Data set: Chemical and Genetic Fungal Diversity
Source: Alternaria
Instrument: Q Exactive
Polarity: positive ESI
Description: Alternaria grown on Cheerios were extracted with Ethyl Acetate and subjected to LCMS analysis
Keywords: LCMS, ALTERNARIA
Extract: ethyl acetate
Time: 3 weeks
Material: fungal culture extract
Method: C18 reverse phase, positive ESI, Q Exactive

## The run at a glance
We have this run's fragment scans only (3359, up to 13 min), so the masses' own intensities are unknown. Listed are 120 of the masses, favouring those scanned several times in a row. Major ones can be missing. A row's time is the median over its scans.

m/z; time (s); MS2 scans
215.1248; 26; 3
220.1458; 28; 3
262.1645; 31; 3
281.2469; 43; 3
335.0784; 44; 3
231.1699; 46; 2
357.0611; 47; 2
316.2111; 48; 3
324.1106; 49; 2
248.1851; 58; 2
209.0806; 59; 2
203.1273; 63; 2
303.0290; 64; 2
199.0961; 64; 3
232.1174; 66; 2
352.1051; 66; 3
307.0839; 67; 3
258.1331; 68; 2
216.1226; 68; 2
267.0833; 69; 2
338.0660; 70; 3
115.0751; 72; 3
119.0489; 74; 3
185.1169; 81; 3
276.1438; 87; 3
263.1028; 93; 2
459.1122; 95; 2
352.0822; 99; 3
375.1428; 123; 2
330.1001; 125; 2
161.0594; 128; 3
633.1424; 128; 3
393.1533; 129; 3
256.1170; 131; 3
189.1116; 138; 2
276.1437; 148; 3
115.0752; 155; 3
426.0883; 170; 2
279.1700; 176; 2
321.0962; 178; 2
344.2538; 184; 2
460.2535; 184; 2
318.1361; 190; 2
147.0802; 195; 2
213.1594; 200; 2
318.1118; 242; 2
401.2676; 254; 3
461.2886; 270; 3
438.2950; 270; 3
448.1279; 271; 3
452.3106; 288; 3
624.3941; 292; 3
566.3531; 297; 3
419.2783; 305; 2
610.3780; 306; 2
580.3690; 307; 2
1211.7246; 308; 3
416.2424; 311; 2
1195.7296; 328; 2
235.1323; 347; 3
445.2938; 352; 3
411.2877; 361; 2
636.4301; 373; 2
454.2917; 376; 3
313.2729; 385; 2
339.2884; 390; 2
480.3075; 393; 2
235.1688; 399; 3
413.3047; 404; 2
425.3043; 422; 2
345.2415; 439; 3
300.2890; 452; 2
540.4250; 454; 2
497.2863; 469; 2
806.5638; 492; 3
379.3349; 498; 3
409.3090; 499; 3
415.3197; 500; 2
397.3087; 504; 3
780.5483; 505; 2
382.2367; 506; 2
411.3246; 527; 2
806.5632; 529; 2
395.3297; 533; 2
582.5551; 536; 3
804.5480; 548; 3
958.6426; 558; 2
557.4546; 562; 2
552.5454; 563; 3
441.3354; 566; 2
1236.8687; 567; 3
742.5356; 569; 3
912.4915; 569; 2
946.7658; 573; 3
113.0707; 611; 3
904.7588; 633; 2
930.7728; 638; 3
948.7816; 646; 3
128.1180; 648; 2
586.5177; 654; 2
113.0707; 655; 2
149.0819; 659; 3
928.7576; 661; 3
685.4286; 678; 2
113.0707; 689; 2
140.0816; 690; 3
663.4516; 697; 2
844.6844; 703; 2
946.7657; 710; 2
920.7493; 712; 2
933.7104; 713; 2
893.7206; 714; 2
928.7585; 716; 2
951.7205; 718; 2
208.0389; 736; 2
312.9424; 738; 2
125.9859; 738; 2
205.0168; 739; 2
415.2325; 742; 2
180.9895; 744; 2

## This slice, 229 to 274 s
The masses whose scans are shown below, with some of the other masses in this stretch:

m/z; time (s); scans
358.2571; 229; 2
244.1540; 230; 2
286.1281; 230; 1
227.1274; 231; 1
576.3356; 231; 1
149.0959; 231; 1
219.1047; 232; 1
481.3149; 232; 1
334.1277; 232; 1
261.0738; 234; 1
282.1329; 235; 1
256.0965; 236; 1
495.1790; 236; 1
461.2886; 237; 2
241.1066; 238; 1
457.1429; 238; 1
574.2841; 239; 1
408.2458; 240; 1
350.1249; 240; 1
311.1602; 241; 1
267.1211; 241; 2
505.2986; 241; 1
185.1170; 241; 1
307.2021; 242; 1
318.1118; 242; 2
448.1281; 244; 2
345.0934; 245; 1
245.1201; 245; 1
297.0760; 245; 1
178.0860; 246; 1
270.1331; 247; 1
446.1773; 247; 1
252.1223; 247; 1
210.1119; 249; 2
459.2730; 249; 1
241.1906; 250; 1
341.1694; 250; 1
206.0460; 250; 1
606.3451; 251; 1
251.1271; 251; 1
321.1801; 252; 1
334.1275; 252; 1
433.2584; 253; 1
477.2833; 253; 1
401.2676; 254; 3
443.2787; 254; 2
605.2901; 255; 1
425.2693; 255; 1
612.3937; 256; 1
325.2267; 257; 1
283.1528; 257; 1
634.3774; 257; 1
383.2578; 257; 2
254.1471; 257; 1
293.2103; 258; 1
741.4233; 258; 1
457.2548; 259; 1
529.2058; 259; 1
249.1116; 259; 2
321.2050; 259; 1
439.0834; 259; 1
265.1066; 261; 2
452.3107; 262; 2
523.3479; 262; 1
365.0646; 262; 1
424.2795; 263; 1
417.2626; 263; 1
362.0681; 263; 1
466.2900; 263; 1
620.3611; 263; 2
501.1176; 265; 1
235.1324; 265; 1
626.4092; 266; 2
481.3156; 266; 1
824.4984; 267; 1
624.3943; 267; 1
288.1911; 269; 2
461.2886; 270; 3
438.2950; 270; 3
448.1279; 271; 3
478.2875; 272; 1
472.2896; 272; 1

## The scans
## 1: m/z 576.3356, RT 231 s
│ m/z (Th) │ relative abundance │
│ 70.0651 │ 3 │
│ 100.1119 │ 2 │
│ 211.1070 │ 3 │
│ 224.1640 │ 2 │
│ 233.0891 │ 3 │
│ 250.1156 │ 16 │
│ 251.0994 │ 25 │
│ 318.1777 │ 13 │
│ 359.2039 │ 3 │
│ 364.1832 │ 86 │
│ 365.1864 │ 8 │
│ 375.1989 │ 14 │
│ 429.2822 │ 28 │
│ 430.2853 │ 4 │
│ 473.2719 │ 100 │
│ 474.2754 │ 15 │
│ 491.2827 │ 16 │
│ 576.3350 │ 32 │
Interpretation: Likely formula C27H47N5O7 ([M+Na]+, ion C27H47N5NaO7+).
Annotated peaks: m/z 576.3350 C27H47N5NaO7+ (precursor) | m/z 491.2827 C23H40N4NaO6+ (C4H7NO lost) | m/z 473.2719 C23H38N4NaO5+ | m/z 375.1989 C17H28N4NaO4+ | m/z 251.0994 C10H16N2NaO4+ | m/z 250.1156 C10H17N3NaO3+

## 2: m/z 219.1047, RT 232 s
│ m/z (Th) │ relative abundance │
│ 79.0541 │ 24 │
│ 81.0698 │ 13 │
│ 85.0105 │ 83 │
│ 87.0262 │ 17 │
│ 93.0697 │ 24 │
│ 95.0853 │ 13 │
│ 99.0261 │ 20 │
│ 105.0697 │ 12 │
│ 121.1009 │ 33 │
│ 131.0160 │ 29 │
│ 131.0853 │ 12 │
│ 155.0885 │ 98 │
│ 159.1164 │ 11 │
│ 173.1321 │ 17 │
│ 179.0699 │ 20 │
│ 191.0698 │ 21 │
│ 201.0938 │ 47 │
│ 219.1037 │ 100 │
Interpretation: Likely formula C10H18O3S ([M+H]+, ion C10H19O3S+).
Annotated peaks: m/z 219.1037 C10H19O3S+ (precursor) | m/z 201.0938 C10H17O2S+ (H2O lost) | m/z 155.0885 C9H15S+ (CH2O2 + H2O lost) | m/z 131.0853 C10H11+ | m/z 131.0160 C5H7O2S+ (C5H12O lost) | m/z 121.1009 C9H13+ | m/z 105.0697 C8H9+ | m/z 99.0261 C5H7S+ | m/z 95.0853 C7H11+ | m/z 93.0697 C7H9+ | m/z 87.0262 C4H7S+ | m/z 85.0105 C4H5S+ | m/z 81.0698 C6H9+ | m/z 79.0541 C6H7+

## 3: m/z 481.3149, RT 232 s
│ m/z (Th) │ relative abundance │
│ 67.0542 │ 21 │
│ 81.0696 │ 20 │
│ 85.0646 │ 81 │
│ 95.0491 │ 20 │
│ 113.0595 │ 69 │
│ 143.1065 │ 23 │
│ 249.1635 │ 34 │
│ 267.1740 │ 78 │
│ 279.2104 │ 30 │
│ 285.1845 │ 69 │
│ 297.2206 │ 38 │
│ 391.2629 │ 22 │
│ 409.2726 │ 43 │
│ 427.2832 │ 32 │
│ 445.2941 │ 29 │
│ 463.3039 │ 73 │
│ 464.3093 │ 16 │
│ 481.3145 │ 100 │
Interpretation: Neutral losses: H2O to 463.3039, 2 H2O to 445.2941, 3 H2O to 427.2832. Fragments with one fitting formula: 143.1065 C8H15O2+, 113.0595 C6H9O2+, 95.0491 C6H7O+, 85.0646 C5H9O+, 81.0696 C6H9+, 67.0542 C5H7+.

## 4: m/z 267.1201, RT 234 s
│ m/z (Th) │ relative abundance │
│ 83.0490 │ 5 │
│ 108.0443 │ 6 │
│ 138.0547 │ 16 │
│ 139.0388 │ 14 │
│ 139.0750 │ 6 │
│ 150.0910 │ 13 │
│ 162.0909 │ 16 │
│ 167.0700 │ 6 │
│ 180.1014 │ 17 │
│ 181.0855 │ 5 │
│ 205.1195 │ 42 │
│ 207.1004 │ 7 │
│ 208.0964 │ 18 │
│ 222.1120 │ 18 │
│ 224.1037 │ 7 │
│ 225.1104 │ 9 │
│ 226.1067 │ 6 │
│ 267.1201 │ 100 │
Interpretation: Best ion formula, uncertain: C12H20NaO5+.

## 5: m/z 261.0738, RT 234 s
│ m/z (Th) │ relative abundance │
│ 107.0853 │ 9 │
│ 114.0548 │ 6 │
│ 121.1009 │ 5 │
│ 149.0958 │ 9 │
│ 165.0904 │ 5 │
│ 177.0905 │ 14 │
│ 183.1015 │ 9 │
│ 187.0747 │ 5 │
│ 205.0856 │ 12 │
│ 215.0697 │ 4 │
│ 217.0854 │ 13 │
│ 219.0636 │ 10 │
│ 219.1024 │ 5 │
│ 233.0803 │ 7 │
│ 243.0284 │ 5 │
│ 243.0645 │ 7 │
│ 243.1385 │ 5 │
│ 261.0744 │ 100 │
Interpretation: Neutral losses: H2O to 243.0645, C2H2O to 219.0636, C2H2O3 to 187.0747. Fragments with one fitting formula: 149.0958 C10H13O+, 121.1009 C9H13+, 114.0548 C5H8NO2+, 107.0853 C8H11+.

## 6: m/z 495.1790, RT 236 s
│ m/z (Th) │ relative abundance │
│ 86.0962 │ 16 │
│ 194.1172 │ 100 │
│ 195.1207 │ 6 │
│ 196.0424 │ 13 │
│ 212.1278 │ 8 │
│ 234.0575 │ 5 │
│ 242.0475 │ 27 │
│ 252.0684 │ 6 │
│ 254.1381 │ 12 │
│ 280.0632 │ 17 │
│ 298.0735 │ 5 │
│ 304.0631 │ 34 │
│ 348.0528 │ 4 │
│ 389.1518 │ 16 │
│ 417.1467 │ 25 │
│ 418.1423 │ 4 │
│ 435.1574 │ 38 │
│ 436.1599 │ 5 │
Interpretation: Candidate ion formulas, none certain: C23H31N2O8S+, score 0.16. Neutral losses: C2H4O2 to 435.1574. Fragments with one fitting formula: 86.0962 C5H12N+. Commonly read as 86.0962 (leucine or isoleucine immonium), though other structures fit.

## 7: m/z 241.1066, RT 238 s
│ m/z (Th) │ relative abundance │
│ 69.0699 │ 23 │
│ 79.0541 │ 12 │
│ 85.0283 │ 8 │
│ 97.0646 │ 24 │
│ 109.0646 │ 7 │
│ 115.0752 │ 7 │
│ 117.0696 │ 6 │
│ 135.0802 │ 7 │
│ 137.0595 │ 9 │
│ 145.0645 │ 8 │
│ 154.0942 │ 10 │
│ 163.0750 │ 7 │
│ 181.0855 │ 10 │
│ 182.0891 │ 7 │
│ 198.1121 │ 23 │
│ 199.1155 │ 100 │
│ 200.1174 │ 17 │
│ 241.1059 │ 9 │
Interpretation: Likely formula C12H16O5 ([M+H]+, ion C12H17O5+). Some main peaks are unassigned, so the spectrum may be mixed.

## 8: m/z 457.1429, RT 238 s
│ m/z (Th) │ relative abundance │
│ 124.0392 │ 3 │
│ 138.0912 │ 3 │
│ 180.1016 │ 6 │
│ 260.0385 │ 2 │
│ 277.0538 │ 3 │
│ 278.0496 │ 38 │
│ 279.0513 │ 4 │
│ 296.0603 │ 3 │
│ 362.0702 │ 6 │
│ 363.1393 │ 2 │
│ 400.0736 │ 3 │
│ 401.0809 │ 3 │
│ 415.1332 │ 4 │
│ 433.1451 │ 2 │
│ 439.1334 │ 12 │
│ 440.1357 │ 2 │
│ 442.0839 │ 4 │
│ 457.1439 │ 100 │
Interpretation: Candidate ion formulas, none certain: C19H25N2O11+, score 0.41. Neutral losses: H2O to 439.1334, C2H2O to 415.1332. Fragments with one fitting formula: 138.0912 C8H12NO+, 124.0392 C6H6NO2+.

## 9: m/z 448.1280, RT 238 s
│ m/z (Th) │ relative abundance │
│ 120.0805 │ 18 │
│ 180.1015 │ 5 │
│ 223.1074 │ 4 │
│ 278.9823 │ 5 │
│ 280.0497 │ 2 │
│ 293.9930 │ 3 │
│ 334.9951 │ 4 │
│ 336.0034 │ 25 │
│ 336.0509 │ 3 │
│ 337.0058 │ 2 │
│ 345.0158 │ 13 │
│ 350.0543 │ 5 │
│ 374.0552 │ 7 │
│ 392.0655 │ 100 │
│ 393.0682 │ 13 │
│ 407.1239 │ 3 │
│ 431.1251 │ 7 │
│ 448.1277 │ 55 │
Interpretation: Reads as metal adduct ion.

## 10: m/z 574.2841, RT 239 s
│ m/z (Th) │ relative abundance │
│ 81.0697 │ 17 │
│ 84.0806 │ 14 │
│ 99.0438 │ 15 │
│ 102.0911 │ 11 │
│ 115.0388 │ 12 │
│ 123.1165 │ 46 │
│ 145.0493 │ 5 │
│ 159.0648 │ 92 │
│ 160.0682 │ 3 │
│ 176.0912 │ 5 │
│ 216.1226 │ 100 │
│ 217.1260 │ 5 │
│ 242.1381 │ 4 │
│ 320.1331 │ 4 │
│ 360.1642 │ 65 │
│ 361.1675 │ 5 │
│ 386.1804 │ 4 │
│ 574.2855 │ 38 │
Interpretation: Best ion formula, uncertain: C27H44NO12+.
Annotated peaks: m/z 574.2855 C27H44NO12+ (precursor) | m/z 360.1642 C16H26NO8+ | m/z 242.1381 C12H20NO4+ | m/z 216.1226 C10H18NO4+ | m/z 176.0912 C7H14NO4+ | m/z 159.0648 C7H11O4+ | m/z 145.0493 C6H9O4+ | m/z 123.1165 C9H15+ | m/z 115.0388 C5H7O3+ | m/z 102.0911 C5H12NO+ | m/z 99.0438 C5H7O2+ | m/z 84.0806 C5H10N+ | m/z 81.0697 C6H9+

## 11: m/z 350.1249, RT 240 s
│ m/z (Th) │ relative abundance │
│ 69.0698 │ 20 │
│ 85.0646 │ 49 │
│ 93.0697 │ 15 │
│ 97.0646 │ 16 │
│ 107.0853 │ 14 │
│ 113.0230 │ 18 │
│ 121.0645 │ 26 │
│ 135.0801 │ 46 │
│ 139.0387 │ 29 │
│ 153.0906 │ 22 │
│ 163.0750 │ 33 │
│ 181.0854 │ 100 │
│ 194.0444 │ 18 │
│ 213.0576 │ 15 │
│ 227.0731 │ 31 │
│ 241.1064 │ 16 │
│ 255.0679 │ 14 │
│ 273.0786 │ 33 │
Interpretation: Likely formula C14H20O7S ([M+NH4]+, ion C14H24NO7S+).
Annotated peaks: m/z 273.0786 C12H17O5S+ (C2H7NO2 lost) | m/z 255.0679 C12H15O4S+ | m/z 241.1064 C12H17O5+ | m/z 227.0731 C11H15O3S+ | m/z 213.0576 C10H13O3S+ | m/z 181.0854 C10H13O3+ | m/z 163.0750 C10H11O2+ | m/z 153.0906 C9H13O2+ | m/z 139.0387 C7H7O3+ | m/z 135.0801 C9H11O+ | m/z 121.0645 C8H9O+ | m/z 113.0230 C5H5O3+ | m/z 107.0853 C8H11+ | m/z 97.0646 C6H9O+ | m/z 93.0697 C7H9+ | m/z 85.0646 C5H9O+ | m/z 69.0698 C5H9+

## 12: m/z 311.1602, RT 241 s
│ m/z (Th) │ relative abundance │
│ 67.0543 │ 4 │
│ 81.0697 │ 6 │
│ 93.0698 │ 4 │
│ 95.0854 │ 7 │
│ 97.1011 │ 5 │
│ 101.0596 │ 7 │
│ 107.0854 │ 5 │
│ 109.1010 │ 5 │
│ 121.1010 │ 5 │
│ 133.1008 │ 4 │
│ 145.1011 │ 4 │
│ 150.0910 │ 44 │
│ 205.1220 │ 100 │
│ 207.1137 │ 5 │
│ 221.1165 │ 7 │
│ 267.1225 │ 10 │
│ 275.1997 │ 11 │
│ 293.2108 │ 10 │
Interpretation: Best ion formula, uncertain: C15H23N2O5+. This spectrum alone may not be enough to confirm it.
Annotated peaks: m/z 267.1225 C14H19O5+ (CH4N2 lost) | m/z 221.1165 C13H17O3+ (C2H6N2O2 lost) | m/z 205.1220 C13H17O2+ | m/z 150.0910 C9H12NO+ | m/z 145.1011 C11H13+ | m/z 133.1008 C10H13+ | m/z 121.1010 C9H13+ | m/z 109.1010 C8H13+ | m/z 107.0854 C8H11+ | m/z 101.0596 C5H9O2+ | m/z 97.1011 C7H13+ | m/z 95.0854 C7H11+ | m/z 93.0698 C7H9+ | m/z 81.0697 C6H9+ | m/z 67.0543 C5H7+

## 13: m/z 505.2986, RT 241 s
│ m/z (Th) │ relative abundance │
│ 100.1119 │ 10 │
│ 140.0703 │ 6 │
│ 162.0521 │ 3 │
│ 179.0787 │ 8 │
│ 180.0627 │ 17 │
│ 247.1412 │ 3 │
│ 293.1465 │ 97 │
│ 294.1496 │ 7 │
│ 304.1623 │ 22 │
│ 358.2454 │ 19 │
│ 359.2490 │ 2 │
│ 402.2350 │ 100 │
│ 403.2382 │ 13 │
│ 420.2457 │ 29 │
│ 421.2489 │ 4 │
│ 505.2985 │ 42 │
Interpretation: Likely formula C24H42N4O6 ([M+Na]+, ion C24H42N4NaO6+).
Annotated peaks: m/z 505.2985 C24H42N4NaO6+ (precursor) | m/z 420.2457 C20H35N3NaO5+ (C4H7NO lost) | m/z 402.2350 C20H33N3NaO4+ | m/z 358.2454 C19H33N3NaO2+ | m/z 304.1623 C14H23N3NaO3+ | m/z 293.1465 C13H22N2NaO4+ | m/z 180.0627 C7H11NNaO3+ | m/z 179.0787 C7H12N2NaO2+ | m/z 140.0703 C7H10NO2+ | m/z 100.1119 C6H14N+
Possible structures for C24H42N4O6 [M+Na]+ (probability): CCC(C)C(NC(=O)C1CCCN1C(C)=O)C(=O)N(C)C(C(=O)N(C)C(C)C(=O)O)C(C)CC (in silico) (13%) | none of these (87%)

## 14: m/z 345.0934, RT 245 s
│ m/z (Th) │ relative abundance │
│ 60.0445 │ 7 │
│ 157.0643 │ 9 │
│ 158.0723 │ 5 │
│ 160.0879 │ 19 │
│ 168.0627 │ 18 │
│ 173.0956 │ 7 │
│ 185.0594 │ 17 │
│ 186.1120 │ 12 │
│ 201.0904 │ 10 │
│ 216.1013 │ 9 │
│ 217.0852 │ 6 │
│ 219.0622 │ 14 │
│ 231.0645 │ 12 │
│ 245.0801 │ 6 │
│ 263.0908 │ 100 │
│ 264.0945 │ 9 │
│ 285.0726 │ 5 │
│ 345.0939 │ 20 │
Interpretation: Likely formula C16H18O7 ([M+Na]+, ion C16H18NaO7+).
Annotated peaks: m/z 345.0939 C16H18NaO7+ (precursor) | m/z 285.0726 C14H14NaO5+ (C2H4O2 lost) | m/z 263.0908 C14H15O5+ (C2H3NaO2 lost) | m/z 245.0801 C14H13O4+ | m/z 231.0645 C13H11O4+ | m/z 219.0622 C10H12NaO4+ | m/z 217.0852 C13H13O3+ | m/z 201.0904 C13H13O2+ | m/z 185.0594 C12H9O2+ | m/z 173.0956 C12H13O+ | m/z 160.0879 C11H12O+• | m/z 157.0643 C11H9O+

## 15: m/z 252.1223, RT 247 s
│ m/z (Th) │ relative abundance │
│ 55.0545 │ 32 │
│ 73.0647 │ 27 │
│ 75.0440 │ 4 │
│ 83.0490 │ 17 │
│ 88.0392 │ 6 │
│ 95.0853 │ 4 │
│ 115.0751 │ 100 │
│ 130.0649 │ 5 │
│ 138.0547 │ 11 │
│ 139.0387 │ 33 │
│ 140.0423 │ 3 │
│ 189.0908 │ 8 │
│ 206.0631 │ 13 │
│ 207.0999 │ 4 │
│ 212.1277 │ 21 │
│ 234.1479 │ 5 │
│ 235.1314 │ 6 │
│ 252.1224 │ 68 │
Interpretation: Composition C13H18NO4+; not identified further.
Annotated peaks: m/z 252.1224 C13H18NO4+ (precursor) | m/z 189.0908 C12H13O2+ (CH5NO2 lost) | m/z 139.0387 C7H7O3+ | m/z 138.0547 C7H8NO2+ | m/z 130.0649 C9H8N+ | m/z 115.0751 C6H11O2+ | m/z 95.0853 C7H11+ | m/z 88.0392 C3H6NO2+ | m/z 83.0490 C5H7O+ | m/z 73.0647 C4H9O+ | m/z 55.0545 C4H7+

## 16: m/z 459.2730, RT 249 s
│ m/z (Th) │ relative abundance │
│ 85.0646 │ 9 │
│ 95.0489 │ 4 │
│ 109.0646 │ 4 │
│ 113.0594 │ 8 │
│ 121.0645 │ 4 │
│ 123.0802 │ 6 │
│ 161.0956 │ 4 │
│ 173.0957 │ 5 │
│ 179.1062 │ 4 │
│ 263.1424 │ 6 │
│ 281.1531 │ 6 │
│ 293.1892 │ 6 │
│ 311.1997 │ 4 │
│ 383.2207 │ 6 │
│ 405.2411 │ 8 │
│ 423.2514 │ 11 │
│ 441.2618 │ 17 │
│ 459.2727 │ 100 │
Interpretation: Composition C27H39O6+; not identified further.
Annotated peaks: m/z 459.2727 C27H39O6+ (precursor) | m/z 441.2618 C27H37O5+ (H2O lost) | m/z 423.2514 C27H35O4+ (2 H2O lost) | m/z 405.2411 C27H33O3+ (3 H2O lost) | m/z 383.2207 C24H31O4+ (C3H8O2 lost) | m/z 311.1997 C21H27O2+ | m/z 293.1892 C21H25O+ | m/z 281.1531 C19H21O2+ | m/z 179.1062 C11H15O2+ | m/z 173.0957 C12H13O+ | m/z 161.0956 C11H13O+ | m/z 123.0802 C8H11O+ | m/z 121.0645 C8H9O+ | m/z 113.0594 C6H9O2+ | m/z 109.0646 C7H9O+ | m/z 95.0489 C6H7O+ | m/z 85.0646 C5H9O+

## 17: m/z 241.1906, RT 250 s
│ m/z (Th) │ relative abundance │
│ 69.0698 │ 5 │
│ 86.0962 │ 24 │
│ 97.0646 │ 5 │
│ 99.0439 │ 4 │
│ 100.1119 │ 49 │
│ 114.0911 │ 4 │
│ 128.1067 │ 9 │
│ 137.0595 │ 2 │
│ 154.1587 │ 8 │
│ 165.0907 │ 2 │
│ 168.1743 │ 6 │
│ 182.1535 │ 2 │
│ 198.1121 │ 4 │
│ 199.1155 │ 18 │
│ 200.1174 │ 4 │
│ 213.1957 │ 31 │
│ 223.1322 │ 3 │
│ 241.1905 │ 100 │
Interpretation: Likely formula C13H24N2O2 ([M+H]+, ion C13H25N2O2+). Class: Carboxylic acids and derivatives.
Annotated peaks: m/z 241.1905 C13H25N2O2+ (precursor) | m/z 213.1957 C12H25N2O+ (CO lost) | m/z 182.1535 C11H20NO+ (C2H5NO lost) | m/z 168.1743 C11H22N+ (C2H3NO2 lost) | m/z 154.1587 C10H20N+ (C3H5NO2 lost) | m/z 128.1067 C7H14NO+ | m/z 114.0911 C6H12NO+ | m/z 100.1119 C6H14N+ | m/z 99.0439 C5H7O2+ | m/z 97.0646 C6H9O+ | m/z 86.0962 C5H12N+ | m/z 69.0698 C5H9+
Possible structures for C13H24N2O2 [M+H]+ (probability): 3,6-di(butan-2-yl)-1-methylpiperazine-2,5-dione, CCC(C)C1NC(=O)C(C(C)CC)N(C)C1=O (11%) | none of these (89%)

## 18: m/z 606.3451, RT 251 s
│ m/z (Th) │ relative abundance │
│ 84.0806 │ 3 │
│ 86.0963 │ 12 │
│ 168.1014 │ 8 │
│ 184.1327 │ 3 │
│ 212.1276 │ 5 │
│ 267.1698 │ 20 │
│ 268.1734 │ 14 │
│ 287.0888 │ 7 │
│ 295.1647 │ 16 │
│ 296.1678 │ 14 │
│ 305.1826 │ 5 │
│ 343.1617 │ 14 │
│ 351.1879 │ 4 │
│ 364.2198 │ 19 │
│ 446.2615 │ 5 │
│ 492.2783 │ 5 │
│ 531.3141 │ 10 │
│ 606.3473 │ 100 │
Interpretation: Best ion formula, uncertain: C28H49N5NaO8+.
Annotated peaks: m/z 606.3473 C28H49N5NaO8+ (precursor) | m/z 531.3141 C26H44N4NaO6+ (C2H5NO2 lost) | m/z 492.2783 C22H39N5NaO6+ | m/z 364.2198 C17H31N3NaO4+ | m/z 305.1826 C15H26N2NaO3+ | m/z 296.1678 C11H23N5NaO3+ | m/z 295.1647 C15H23N2O4+ | m/z 268.1734 C10H23N5NaO2+ | m/z 267.1698 C14H23N2O3+ | m/z 212.1276 C11H18NO3+ | m/z 184.1327 C10H18NO2+ | m/z 168.1014 C9H14NO2+ | m/z 86.0963 C5H12N+ | m/z 84.0806 C5H10N+

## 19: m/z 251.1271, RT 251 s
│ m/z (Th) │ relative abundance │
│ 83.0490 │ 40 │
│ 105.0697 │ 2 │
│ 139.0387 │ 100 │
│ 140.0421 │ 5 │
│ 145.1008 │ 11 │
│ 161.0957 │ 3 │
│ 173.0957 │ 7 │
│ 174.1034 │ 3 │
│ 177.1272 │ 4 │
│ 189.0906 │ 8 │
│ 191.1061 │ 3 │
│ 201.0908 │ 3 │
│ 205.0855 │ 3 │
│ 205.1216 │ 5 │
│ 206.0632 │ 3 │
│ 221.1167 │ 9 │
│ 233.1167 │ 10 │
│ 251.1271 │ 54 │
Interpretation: Composition C14H19O4+; not identified further.
Annotated peaks: m/z 251.1271 C14H19O4+ (precursor) | m/z 233.1167 C14H17O3+ (H2O lost) | m/z 221.1167 C13H17O3+ (CH2O lost) | m/z 205.1216 C13H17O2+ (CH2O2 lost) | m/z 189.0906 C12H13O2+ (C2H6O2 lost) | m/z 173.0957 C12H13O+ (C2H6O3 lost) | m/z 145.1008 C11H13+ | m/z 139.0387 C7H7O3+ | m/z 83.0490 C5H7O+

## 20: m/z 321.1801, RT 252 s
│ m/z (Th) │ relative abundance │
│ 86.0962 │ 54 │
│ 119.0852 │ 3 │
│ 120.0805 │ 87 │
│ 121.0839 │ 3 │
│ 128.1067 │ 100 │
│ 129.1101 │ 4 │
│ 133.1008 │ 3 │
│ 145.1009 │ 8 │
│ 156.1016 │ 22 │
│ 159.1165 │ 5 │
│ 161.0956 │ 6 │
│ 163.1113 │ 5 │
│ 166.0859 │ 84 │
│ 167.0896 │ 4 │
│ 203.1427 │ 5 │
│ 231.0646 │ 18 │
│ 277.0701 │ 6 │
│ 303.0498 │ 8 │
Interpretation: Likely formula C17H24N2O4 ([M+H]+, ion C17H25N2O4+).
Annotated peaks: m/z 203.1427 C14H19O+ | m/z 166.0859 C9H12NO2+ | m/z 163.1113 C11H15O+ | m/z 161.0956 C11H13O+ | m/z 159.1165 C12H15+ | m/z 156.1016 C8H14NO2+ | m/z 145.1009 C11H13+ | m/z 128.1067 C7H14NO+ | m/z 120.0805 C8H10N+ | m/z 86.0962 C5H12N+
Possible structures for C17H24N2O4 [M+H]+ (probability): CC(=O)NC(CC(C)C)C(=O)NC(Cc1ccccc1)C(=O)O (20%) | CCC(C)C(NC(C)=O)C(=O)NC(Cc1ccccc1)C(=O)O (in silico) (16%) | none of these (64%)

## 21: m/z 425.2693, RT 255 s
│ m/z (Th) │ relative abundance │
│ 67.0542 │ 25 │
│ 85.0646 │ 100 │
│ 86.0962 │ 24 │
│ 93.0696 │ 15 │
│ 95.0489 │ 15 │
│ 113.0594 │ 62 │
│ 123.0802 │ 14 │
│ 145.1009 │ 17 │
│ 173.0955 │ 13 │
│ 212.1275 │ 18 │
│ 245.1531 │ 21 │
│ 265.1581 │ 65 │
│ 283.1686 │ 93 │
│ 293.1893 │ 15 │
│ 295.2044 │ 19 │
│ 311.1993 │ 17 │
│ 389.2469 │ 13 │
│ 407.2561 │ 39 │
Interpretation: Fragments with one fitting formula: 145.1009 C11H13+, 123.0802 C8H11O+, 113.0594 C6H9O2+, 95.0489 C6H7O+, 93.0696 C7H9+, 86.0962 C5H12N+, 85.0646 C5H9O+, 67.0542 C5H7+. Commonly read as 86.0962 (leucine or isoleucine immonium), though other structures fit.

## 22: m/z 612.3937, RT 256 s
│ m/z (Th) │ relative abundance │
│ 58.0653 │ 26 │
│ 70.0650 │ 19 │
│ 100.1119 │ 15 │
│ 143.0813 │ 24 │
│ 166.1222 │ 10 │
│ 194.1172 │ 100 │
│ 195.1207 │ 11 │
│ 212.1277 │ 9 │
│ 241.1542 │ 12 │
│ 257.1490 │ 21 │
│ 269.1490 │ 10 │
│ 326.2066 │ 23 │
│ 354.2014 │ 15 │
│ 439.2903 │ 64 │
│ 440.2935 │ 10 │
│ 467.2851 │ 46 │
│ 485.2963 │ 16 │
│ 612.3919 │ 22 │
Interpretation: Candidate ion formulas, none certain: C30H54N5O8+, score 0.46. Fragments with one fitting formula: 166.1222 C10H16NO+, 143.0813 C6H11N2O2+, 100.1119 C6H14N+, 70.0650 C4H8N+, 58.0653 C3H8N+. Commonly read as 70.0650 (proline immonium), though other structures fit.

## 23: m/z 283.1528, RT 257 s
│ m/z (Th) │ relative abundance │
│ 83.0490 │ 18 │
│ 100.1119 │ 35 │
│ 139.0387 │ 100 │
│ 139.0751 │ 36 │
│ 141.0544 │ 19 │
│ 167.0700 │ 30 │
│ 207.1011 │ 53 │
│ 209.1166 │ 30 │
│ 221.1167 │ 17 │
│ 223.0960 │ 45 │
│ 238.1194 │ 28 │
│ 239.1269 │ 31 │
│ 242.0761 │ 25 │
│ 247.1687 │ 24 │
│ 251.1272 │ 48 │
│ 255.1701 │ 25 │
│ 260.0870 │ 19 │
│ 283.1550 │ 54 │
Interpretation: Neutral losses: CH4O to 251.1272. Fragments with one fitting formula: 141.0544 C7H9O3+, 139.0387 C7H7O3+, 100.1119 C6H14N+, 83.0490 C5H7O+.

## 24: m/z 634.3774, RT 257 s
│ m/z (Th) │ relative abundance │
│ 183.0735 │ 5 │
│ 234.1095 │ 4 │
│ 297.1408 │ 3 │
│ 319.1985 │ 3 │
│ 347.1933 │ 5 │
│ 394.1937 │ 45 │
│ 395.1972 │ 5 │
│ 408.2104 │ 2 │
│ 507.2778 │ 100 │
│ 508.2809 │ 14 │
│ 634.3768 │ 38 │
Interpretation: Best ion formula, uncertain: C30H53N5NaO8+.
Annotated peaks: m/z 634.3768 C30H53N5NaO8+ (precursor) | m/z 507.2778 C23H40N4NaO7+ | m/z 347.1933 C17H28N2NaO4+ | m/z 234.1095 C11H17NNaO3+ | m/z 183.0735 C6H12N2NaO3+

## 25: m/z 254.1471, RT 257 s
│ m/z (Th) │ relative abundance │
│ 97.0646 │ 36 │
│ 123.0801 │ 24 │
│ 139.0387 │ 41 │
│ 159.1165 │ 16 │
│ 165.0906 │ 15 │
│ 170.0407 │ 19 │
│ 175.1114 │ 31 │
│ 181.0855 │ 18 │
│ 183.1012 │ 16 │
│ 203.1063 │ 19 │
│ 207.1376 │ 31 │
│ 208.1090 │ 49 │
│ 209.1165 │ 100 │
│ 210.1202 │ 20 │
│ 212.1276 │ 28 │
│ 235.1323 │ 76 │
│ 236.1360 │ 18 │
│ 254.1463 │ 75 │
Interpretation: Fragments with one fitting formula: 97.0646 C6H9O+.

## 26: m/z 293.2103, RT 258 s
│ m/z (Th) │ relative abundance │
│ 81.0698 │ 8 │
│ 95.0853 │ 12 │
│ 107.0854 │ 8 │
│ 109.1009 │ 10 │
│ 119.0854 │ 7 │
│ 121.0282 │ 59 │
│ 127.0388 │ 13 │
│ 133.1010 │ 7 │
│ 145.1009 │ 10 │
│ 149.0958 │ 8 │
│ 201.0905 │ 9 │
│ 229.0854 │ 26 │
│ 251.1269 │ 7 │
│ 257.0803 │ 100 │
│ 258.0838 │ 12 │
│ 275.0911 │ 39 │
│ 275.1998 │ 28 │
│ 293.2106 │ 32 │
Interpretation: Composition C18H29O3+; not identified further.

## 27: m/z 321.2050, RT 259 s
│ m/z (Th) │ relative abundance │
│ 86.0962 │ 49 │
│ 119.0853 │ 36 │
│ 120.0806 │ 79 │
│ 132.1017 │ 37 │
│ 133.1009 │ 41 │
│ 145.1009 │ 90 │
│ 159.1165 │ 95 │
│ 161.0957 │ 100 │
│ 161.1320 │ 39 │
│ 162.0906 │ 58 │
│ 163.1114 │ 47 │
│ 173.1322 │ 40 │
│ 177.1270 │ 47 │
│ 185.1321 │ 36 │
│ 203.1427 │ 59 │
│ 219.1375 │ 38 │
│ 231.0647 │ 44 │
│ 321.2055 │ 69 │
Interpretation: Fragments with one fitting formula: 173.1322 C13H17+, 163.1114 C11H15O+, 161.1320 C12H17+, 159.1165 C12H15+, 145.1009 C11H13+, 133.1009 C10H13+, 132.1017 C6H14NO2+, 120.0806 C8H10N+, 119.0853 C9H11+, 86.0962 C5H12N+. Commonly read as 120.0806 (phenylalanine immonium), 86.0962 (leucine or isoleucine immonium), though other structures fit.

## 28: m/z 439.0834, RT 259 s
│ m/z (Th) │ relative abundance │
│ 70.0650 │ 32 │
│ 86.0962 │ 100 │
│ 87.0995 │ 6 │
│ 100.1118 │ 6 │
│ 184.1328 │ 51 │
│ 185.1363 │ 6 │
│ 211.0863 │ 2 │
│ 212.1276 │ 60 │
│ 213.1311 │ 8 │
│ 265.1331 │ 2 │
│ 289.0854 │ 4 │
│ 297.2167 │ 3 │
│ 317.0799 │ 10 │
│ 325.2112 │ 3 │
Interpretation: Candidate ion formulas, none certain: C15H23N2O9S2+, score 0.20. Fragments with one fitting formula: 100.1118 C6H14N+, 86.0962 C5H12N+, 70.0650 C4H8N+. Commonly read as 86.0962 (leucine or isoleucine immonium), 70.0650 (proline immonium), though other structures fit.

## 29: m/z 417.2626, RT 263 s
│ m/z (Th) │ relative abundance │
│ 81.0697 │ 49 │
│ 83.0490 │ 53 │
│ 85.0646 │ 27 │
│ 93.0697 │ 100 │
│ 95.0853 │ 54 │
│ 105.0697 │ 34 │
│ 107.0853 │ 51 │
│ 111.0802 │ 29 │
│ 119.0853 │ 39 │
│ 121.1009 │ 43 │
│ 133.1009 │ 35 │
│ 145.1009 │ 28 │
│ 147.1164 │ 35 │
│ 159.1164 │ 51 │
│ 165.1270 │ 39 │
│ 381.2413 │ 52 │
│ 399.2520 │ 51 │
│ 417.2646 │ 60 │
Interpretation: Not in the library, but it fragments like Bufalin (CC12CCC(O)CC1CCC1C2CCC2(C)C(c3ccc(=O)oc3)CCC12O) offset by +30.0106 = +CH2O. Formula C25H36O5, [M+H]+. Treat the relationship as a lead only.
Annotated peaks: m/z 417.2646 C25H37O5+ (precursor) | m/z 399.2520 C25H35O4+ (H2O lost) | m/z 381.2413 C25H33O3+ (2 H2O lost) | m/z 165.1270 C11H17O+ | m/z 159.1164 C12H15+ | m/z 147.1164 C11H15+ | m/z 145.1009 C11H13+ | m/z 133.1009 C10H13+ | m/z 121.1009 C9H13+ | m/z 119.0853 C9H11+ | m/z 111.0802 C7H11O+ | m/z 107.0853 C8H11+ | m/z 105.0697 C8H9+ | m/z 95.0853 C7H11+ | m/z 93.0697 C7H9+ | m/z 81.0697 C6H9+

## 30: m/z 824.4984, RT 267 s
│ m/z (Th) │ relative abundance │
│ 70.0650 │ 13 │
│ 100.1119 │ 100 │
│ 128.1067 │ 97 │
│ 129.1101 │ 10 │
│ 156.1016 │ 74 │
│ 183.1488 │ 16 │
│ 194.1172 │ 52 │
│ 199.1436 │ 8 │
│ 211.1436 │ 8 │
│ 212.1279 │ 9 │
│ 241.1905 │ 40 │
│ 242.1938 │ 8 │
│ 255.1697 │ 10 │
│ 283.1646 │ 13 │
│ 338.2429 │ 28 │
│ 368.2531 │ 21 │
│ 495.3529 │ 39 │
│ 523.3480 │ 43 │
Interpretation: Fragments with one fitting formula: 156.1016 C8H14NO2+, 128.1067 C7H14NO+, 100.1119 C6H14N+, 70.0650 C4H8N+.

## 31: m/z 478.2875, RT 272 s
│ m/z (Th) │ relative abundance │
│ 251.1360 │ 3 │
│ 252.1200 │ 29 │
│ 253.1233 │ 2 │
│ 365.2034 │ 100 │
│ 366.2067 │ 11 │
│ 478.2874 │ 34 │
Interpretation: Likely formula C23H41N3O6 ([M+Na]+, ion C23H41N3NaO6+).
Annotated peaks: m/z 478.2874 C23H41N3NaO6+ (precursor) | m/z 365.2034 C17H30N2NaO5+ | m/z 252.1200 C11H19NNaO4+

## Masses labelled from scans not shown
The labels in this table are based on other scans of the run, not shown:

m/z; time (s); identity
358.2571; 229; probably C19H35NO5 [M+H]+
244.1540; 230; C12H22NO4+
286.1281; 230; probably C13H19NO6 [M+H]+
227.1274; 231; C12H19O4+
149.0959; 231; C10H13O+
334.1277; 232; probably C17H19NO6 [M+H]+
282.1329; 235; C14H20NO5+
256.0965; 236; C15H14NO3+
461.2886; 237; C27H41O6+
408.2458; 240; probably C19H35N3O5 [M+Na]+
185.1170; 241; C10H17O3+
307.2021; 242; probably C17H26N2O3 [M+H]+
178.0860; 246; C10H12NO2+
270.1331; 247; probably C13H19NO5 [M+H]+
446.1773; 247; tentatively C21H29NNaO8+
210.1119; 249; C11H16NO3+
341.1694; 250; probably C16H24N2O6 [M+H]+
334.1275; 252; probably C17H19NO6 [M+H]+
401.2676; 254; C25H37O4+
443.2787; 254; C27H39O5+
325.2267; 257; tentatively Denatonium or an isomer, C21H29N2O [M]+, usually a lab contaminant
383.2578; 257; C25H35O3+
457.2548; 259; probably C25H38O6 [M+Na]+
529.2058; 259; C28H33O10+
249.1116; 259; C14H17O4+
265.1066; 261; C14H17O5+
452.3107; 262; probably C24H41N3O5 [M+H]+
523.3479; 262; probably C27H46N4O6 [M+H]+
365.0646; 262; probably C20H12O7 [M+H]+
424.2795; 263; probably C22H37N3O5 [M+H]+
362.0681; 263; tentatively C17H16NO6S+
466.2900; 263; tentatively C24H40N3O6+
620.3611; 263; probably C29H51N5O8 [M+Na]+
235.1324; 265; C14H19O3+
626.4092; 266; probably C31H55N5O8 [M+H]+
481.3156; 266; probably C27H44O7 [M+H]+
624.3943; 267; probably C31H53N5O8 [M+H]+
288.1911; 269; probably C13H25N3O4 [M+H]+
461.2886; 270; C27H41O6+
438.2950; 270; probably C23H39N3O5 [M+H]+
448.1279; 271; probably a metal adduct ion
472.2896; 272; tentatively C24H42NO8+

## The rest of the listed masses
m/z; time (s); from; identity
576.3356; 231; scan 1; probably C27H47N5O7 [M+Na]+
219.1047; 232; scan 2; probably C10H18O3S [M+H]+
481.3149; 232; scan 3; unknown
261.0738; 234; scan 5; unknown
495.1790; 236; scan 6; unknown
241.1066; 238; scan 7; probably C12H16O5 [M+H]+ (the spectrum may be mixed)
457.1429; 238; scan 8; unknown
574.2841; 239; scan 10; tentatively C27H44NO12+
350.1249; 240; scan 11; probably C14H20O7S [M+NH4]+
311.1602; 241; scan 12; tentatively C15H23N2O5+
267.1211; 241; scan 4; tentatively C12H20NaO5+
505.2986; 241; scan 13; probably C24H42N4O6 [M+Na]+
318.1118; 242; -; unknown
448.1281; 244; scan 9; probably a metal adduct ion
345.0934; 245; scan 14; probably C16H18O7 [M+Na]+
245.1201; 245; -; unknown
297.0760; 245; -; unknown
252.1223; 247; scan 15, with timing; probably [M+H-H2O]+ of the molecule that gives 270.1331 (C13H19NO5)
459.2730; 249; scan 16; C27H39O6+
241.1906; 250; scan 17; probably C13H24N2O2 [M+H]+
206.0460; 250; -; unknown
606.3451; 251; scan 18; tentatively C28H49N5NaO8+
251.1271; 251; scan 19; C14H19O4+
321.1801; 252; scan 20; probably C17H24N2O4 [M+H]+
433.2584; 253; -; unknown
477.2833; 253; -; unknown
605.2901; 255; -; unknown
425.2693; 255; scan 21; unknown
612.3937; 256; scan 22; unknown
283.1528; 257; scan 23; unknown
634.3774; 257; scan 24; tentatively C30H53N5NaO8+
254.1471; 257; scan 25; unknown
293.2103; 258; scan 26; probably C18H29O3+
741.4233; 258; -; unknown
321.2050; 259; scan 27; unknown
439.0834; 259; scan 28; unknown
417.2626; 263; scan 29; probably C25H36O5 [M+H]+
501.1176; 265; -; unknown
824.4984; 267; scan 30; unknown
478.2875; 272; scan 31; probably C23H41N3O6 [M+Na]+

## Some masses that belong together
- At 247 s, 2 masses probably come from one molecule, C13H19NO5: 270.1331 [M+H]+ and 252.1223 [M+H-H2O]+.